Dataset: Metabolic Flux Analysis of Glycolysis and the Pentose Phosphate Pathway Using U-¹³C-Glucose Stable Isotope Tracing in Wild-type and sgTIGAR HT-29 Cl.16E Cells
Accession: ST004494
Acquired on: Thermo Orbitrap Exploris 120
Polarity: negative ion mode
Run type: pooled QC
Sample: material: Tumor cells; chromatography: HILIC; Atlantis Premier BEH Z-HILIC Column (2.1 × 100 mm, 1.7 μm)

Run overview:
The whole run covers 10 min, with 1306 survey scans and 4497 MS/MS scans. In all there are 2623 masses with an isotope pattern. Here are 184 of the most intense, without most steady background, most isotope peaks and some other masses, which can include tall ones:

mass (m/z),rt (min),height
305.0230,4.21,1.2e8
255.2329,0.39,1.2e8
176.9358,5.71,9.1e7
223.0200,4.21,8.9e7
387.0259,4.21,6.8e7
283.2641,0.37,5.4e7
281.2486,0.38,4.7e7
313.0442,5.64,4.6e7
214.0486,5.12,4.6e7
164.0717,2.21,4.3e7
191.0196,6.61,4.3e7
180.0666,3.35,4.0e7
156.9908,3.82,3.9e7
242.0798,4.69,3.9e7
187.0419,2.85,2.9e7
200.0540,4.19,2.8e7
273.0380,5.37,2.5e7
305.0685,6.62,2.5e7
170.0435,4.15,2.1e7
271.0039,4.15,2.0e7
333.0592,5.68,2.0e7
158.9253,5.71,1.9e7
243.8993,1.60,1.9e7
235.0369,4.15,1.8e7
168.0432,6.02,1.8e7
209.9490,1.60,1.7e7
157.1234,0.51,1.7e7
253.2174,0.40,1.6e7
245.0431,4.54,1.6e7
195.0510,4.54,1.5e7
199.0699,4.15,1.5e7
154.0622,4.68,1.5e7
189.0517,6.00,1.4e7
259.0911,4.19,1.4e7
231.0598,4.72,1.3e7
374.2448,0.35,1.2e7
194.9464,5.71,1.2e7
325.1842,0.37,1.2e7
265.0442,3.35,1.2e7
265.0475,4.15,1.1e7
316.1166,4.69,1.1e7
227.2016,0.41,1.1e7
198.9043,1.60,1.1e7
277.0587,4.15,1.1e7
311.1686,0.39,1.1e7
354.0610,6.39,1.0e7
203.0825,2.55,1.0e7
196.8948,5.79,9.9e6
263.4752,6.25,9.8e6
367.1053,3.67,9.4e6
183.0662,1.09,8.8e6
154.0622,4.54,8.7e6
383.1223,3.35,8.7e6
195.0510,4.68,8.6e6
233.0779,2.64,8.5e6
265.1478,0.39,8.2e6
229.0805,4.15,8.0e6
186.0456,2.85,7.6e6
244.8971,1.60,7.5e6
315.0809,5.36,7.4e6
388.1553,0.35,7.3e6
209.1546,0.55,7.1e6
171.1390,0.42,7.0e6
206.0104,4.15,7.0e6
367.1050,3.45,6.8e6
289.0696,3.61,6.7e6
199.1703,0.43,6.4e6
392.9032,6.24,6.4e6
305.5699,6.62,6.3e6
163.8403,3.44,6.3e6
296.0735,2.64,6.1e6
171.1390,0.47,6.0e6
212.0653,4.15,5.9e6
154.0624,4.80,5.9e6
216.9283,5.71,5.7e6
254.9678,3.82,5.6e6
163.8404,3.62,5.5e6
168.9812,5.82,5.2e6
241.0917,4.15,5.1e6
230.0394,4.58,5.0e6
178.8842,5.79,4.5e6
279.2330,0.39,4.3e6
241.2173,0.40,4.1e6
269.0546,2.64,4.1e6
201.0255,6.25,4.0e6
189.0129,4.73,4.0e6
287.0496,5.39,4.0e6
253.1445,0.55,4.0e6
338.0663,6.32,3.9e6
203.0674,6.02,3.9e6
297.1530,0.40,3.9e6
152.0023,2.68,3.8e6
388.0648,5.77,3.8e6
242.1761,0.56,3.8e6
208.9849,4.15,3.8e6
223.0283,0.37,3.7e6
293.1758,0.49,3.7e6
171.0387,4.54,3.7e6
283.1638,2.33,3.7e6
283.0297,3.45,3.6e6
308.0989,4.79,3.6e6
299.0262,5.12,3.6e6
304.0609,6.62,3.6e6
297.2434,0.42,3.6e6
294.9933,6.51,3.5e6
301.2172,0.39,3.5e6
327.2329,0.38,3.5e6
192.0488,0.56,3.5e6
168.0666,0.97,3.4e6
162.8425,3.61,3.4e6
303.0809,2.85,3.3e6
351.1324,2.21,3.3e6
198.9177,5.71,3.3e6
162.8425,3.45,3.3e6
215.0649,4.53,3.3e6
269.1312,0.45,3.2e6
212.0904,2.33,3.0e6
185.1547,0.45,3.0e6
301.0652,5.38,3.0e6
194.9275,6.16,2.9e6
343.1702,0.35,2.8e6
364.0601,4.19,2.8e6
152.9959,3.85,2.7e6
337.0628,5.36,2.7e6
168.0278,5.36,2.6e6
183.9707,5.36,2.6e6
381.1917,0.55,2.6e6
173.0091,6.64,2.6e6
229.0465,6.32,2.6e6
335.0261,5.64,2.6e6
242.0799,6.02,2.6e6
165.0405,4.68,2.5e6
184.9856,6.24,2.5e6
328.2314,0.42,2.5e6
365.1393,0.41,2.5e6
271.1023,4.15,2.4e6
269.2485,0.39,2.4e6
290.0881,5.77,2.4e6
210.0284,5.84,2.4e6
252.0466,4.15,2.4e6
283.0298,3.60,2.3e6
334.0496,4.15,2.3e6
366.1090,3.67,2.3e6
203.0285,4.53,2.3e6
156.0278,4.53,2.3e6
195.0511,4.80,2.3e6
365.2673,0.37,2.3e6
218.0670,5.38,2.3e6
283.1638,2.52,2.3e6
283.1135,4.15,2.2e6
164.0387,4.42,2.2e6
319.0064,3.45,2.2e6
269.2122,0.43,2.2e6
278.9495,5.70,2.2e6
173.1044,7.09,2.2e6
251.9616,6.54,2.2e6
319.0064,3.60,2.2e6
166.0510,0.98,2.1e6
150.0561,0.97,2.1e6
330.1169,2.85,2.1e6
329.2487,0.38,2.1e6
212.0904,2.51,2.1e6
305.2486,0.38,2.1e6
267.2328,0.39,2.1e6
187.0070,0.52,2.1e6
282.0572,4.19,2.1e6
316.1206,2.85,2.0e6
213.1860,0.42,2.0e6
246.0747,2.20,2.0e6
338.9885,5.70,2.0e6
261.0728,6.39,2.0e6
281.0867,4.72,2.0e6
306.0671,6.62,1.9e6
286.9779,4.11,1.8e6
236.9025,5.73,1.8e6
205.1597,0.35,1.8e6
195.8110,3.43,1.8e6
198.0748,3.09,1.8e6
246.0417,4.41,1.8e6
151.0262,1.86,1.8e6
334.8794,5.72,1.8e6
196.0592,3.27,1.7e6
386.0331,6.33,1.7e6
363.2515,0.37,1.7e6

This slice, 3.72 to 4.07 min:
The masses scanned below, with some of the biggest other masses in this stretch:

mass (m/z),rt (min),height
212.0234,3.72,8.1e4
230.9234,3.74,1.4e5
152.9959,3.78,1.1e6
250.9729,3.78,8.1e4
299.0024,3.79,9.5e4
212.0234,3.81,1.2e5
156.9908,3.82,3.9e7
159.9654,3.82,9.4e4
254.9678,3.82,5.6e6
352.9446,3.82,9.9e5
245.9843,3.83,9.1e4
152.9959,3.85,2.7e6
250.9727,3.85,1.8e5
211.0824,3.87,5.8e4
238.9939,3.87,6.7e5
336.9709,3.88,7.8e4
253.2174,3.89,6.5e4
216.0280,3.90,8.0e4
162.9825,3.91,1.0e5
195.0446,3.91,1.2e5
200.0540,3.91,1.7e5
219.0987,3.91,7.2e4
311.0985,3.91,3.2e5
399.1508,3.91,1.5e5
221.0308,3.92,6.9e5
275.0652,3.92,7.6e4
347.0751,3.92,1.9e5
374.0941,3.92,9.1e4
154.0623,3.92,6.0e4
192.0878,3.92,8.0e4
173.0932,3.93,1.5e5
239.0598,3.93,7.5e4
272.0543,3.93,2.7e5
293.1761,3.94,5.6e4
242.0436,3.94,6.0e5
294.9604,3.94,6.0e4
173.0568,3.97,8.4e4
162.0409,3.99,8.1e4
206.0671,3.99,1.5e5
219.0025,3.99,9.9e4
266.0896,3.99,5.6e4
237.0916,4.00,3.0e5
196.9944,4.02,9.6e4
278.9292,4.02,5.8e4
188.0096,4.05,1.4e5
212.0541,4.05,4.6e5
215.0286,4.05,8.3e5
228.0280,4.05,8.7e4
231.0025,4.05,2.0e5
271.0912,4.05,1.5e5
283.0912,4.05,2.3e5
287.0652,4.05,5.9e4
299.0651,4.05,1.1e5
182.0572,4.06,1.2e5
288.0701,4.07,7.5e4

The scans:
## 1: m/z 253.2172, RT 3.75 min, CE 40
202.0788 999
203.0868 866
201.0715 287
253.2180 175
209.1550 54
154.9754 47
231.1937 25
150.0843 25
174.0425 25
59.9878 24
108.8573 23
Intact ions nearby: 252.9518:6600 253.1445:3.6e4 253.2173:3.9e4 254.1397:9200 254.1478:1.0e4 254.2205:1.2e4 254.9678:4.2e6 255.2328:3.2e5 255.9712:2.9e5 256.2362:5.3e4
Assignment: Likely formula C16H30O2 ([M-H]-, ion C16H29O2-). Some main peaks are unassigned, so the spectrum may be mixed. The spectrum may be mixed.

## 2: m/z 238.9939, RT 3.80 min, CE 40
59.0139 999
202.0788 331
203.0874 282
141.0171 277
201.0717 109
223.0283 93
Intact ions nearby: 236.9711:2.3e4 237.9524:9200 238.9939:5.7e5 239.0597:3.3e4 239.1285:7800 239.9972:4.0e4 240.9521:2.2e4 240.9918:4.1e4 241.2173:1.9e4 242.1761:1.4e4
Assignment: Reads as salt cluster ion (C4H9O8PNa-). (p = 0.92)

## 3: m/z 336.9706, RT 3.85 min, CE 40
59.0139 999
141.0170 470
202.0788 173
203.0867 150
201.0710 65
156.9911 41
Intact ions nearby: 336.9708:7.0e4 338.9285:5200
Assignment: Reads as salt cluster ion (C8H12O8NaK2-). (p = 0.80)

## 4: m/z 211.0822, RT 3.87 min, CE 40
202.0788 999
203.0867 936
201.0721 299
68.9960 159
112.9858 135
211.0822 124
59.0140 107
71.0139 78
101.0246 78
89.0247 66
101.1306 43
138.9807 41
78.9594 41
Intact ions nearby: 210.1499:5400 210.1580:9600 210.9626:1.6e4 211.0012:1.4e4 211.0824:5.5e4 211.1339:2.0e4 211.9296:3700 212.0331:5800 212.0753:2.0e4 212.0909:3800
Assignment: Tentative composition C7H15O7-. Some main peaks are unassigned, so the spectrum may be mixed.

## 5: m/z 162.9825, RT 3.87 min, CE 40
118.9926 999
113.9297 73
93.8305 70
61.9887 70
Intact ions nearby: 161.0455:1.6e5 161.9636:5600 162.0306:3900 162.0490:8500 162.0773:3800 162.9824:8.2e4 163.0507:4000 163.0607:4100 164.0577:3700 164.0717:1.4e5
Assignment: Likely PFPrA, O=C(O)C(F)(F)C(F)(F)F (C3HF5O2, [M-H]-). (p = 0.81). Likely class: Alkyl halides.
Ranked candidates for C3HF5O2 [M-H]-:
- PFPrA, O=C(O)C(F)(F)C(F)(F)F 0.81
- not listed 0.19
Annotated peaks:
- 118.9926 C2F5- loss of CO2

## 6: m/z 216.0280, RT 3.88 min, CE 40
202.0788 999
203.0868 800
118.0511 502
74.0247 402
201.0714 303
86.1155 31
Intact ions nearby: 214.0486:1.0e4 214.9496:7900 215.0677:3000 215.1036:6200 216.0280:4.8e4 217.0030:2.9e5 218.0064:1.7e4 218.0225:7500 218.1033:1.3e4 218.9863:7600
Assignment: Losses from the precursor: H3PO4 to 118.0511. Low-mass fragments fit 118.0511 C4H8NO3-, 74.0247 C2H4NO2-.

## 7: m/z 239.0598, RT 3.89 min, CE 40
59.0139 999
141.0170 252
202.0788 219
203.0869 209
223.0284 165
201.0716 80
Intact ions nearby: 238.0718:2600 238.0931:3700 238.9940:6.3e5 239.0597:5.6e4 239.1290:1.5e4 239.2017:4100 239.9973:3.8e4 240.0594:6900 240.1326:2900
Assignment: Low-mass fragments fit 59.0139 C2H3O2-. Tentative formulas, best first: C8H15O6S- 0.14. The spectrum may be mixed.

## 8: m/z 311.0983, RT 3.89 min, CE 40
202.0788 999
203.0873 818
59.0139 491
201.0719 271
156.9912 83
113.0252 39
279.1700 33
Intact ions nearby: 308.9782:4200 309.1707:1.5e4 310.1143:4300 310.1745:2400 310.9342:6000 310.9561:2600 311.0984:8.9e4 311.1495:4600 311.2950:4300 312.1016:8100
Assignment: Tentative composition C11H19O10-. Some main peaks are unassigned, so the spectrum may be mixed.

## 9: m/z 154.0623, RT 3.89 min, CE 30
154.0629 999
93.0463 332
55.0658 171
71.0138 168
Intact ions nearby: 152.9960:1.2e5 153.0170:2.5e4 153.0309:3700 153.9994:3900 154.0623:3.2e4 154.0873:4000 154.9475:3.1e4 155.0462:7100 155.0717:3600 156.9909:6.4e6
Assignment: Ion formula C6H8N3O2-; adduct and structure open. (p = 1.00). Likely class: Carboxylic acids and derivatives.
Annotated peaks:
- 71.0138 C3H3O2- loss of C3H5N3
- 93.0463 C5H5N2- loss of CH3NO2
- 154.0629 precursor

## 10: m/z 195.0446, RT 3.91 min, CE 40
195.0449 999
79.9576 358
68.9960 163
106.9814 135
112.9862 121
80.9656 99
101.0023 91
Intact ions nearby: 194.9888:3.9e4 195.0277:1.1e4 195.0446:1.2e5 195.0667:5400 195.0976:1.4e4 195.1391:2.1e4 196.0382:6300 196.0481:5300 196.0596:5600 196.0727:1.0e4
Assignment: Likely formula C5H12N2O4S ([M-H]-, ion C5H11N2O4S-). (p = 0.98).
Ranked candidates for C5H12N2O4S [M-H]-:
- 2-(2-aminopropanoylamino)ethanesulfonic acid, CC(N)C(=O)NCCS(=O)(=O)O 0.30
- CCCN(CCS(=O)(=O)O)N=O (in silico) 0.04
- not listed 0.66
Annotated peaks:
- 80.9656 HO3S-
- 106.9814 C2H3O3S- loss of C3H8N2O
- 195.0449 precursor

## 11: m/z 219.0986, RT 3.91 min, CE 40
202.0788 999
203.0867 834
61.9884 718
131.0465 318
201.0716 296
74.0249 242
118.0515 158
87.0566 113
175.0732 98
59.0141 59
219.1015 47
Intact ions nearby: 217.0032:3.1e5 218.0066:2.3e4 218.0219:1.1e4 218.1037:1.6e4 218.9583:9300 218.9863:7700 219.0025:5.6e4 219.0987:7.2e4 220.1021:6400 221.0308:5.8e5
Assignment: Low-mass fragments fit 118.0515 C4H8NO3-, 87.0566 C3H7N2O-, 74.0249 C2H4NO2-, 59.0141 C2H3O2-. The spectrum may be mixed.

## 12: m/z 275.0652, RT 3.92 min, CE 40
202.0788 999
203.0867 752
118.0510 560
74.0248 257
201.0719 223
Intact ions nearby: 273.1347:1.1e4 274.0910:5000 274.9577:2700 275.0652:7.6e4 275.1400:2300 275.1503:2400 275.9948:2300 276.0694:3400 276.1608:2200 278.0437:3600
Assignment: Low-mass fragments fit 118.0510 C4H8NO3-, 74.0248 C2H4NO2-.

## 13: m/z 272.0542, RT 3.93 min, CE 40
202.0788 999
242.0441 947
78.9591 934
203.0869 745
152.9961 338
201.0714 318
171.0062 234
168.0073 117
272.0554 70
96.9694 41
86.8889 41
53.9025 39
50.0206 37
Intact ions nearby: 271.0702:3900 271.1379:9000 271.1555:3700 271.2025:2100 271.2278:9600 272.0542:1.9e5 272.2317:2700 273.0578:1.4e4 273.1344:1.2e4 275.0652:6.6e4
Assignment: Tentative composition C7H15NO8P-. (p = 0.79).
Ranked candidates for C7H16NO8P [M-H]-:
- COCC(O)COP(=O)(O)OCC(N)C(=O)O 0.08
- O=C(CO)NCCOP(=O)(O)OCC(O)CO (in silico) 0.04
- not listed 0.88
Annotated peaks:
- 78.9591 O3P-
- 96.9694 H2O4P-
- 152.9961 C3H6O5P-
- 168.0073 C3H7NO5P-
- 171.0062 C3H8O6P-
- 242.0441 C6H13NO7P- loss of CH2O
- 272.0554 precursor

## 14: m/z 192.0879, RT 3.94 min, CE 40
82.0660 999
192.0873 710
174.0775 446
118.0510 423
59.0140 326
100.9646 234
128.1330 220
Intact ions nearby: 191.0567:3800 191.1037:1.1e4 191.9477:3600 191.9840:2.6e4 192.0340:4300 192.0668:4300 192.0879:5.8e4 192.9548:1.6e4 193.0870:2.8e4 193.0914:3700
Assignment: Tentative composition C7H14NO5-. (p = 0.88).
Annotated peaks:
- 59.0140 C2H3O2-
- 82.0660 C5H8N-
- 118.0510 C4H8NO3- loss of C3H6O2
- 174.0775 C7H12NO4- loss of H2O
- 192.0873 precursor

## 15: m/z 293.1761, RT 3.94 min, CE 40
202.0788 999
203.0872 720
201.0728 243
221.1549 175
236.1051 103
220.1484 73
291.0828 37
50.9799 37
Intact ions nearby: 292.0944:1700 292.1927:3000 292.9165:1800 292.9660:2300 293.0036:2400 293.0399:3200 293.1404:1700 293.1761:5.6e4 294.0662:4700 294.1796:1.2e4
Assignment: Tentative composition C17H25O4-. Some main peaks are unassigned, so the spectrum may be mixed.

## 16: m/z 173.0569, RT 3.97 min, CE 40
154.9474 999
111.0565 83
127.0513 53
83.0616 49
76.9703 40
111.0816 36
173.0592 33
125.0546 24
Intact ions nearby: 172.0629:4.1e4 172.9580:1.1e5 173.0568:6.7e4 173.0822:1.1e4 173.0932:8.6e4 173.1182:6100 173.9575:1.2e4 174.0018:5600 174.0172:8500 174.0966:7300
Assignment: Low-mass fragments fit 127.0513 C5H7N2O2-, 111.0565 C5H7N2O-. The spectrum may be mixed.

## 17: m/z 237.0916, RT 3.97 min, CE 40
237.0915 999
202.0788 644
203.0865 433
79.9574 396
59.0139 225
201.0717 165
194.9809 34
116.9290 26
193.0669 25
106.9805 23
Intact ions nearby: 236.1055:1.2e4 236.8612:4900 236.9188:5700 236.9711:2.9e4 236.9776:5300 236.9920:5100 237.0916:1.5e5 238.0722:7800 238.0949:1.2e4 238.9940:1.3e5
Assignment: Low-mass fragments fit 59.0139 C2H3O2-. Tentative formulas, best first: C8H17N2O4S- 0.75. If right, neutral C8H18N2O4S, [M-H]-.

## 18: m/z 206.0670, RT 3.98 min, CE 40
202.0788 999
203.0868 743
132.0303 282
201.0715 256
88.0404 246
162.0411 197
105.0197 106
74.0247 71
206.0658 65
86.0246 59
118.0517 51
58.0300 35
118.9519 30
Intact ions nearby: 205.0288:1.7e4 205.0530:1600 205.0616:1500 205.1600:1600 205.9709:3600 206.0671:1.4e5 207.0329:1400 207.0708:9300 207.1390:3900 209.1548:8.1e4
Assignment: Tentative composition C7H12NO6-. Some main peaks are unassigned, so the spectrum may be mixed.

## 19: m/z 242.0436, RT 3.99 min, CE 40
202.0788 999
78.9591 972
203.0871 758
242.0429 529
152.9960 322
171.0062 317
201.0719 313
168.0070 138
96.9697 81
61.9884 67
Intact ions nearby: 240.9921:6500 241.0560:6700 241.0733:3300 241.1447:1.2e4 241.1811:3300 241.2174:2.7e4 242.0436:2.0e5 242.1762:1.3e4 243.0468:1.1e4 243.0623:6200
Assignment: Ion formula C6H13NO7P-; adduct and structure open.

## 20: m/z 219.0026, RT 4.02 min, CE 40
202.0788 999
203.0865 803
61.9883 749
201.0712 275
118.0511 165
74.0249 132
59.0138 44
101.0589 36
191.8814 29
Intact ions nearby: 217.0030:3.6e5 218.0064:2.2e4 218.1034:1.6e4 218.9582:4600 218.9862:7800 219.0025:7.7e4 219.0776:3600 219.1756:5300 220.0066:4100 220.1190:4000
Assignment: No annotation.

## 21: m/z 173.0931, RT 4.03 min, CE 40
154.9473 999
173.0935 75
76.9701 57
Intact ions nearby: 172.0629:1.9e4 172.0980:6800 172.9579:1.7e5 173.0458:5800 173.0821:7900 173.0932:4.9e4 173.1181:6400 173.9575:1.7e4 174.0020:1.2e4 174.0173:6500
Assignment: Tentative composition C7H13N2O3-. Some main peaks are unassigned, so the spectrum may be mixed. The spectrum may be mixed.

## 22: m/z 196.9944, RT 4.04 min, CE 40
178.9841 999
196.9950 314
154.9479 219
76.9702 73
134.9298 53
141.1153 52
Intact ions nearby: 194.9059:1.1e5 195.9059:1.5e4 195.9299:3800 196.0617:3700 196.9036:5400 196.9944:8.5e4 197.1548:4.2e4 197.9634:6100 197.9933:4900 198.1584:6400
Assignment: Losses from the precursor: H2O to 178.9841, C3H6 to 154.9479. Tentative formulas, best first: C5H9O4S2- 0.65. If right, neutral C5H10O4S2, [M-H]-. Under C5H9O4S2-: peaks explained: 178.9841 C5H7O3S2-, 154.9479 C2H3O4S2-, 76.9702 CHO2S-.

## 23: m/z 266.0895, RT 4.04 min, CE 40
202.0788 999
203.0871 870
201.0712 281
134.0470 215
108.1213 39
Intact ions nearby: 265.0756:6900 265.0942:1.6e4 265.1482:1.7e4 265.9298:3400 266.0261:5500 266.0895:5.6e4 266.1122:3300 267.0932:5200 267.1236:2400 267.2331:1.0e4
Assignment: Tentative composition C10H12N5O4-. Some main peaks are unassigned, so the spectrum may be mixed.

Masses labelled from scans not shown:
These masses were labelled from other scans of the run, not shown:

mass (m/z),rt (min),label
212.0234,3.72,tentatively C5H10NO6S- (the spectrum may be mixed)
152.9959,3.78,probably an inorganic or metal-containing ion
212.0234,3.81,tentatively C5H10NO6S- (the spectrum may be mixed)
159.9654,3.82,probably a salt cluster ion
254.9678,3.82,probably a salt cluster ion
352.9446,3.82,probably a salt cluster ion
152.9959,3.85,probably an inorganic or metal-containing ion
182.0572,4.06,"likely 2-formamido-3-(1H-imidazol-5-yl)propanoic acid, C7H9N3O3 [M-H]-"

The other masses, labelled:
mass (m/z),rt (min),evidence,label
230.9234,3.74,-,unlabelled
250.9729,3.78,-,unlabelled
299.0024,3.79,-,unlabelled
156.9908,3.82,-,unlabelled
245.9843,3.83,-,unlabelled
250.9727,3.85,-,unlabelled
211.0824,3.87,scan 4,tentatively C7H15O7- (the spectrum may be mixed)
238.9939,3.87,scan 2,probably a salt cluster ion
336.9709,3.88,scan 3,probably a salt cluster ion
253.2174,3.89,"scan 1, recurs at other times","probably C16H30O2 [M-H]- (the spectrum may be mixed) (perhaps background, or a peak's tail)"
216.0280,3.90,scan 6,unlabelled
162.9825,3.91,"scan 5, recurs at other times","likely PFPrA, C3HF5O2 [M-H]- (perhaps background, or a peak's tail)"
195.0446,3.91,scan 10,probably C5H12N2O4S [M-H]-
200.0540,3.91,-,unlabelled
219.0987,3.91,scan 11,unlabelled
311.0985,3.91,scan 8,"tentatively C11H19O10- (the spectrum may be mixed), which with 347.0751 and 374.0941 fits [M-H]- of C11H20O10"
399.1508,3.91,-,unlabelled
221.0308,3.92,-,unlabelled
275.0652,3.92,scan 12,unlabelled
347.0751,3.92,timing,probably [M+Cl]- of the molecule that gives 311.0985 (tentatively C11H20O10)
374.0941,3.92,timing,probably [M+NO3]- of the molecule that gives 311.0985 (tentatively C11H20O10)
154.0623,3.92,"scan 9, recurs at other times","C6H8N3O2- (perhaps background, or a peak's tail)"
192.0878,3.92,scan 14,tentatively C7H14NO5-
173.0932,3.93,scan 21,tentatively C7H13N2O3- (the spectrum may be mixed)
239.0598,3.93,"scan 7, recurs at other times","unlabelled (perhaps background, or a peak's tail)"
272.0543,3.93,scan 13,tentatively C7H15NO8P-
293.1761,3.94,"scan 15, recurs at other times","tentatively C17H25O4- (the spectrum may be mixed) (perhaps background, or a peak's tail)"
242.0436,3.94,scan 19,probably C6H13NO7P-
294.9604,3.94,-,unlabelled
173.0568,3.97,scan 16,unlabelled
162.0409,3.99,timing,probably an in-source fragment of the molecule that gives 206.0671 (tentatively C7H12NO6-)
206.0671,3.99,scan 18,tentatively C7H12NO6- (the spectrum may be mixed)
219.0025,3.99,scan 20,unlabelled
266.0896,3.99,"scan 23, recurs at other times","tentatively C10H12N5O4- (the spectrum may be mixed) (perhaps background, or a peak's tail)"
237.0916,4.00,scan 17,unlabelled
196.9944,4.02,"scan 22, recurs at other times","unlabelled (perhaps background, or a peak's tail)"
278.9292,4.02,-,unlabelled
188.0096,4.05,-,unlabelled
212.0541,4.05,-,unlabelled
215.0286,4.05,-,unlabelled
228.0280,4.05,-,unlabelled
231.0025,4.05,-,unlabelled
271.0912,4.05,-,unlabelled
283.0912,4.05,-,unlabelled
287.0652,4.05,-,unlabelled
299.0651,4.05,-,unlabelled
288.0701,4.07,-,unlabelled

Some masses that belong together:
- At 3.91 min, 3 masses probably come from one molecule, C11H20O10: 311.0985 [M-H]-, 347.0751 [M+Cl]- and 374.0941 [M+NO3]-.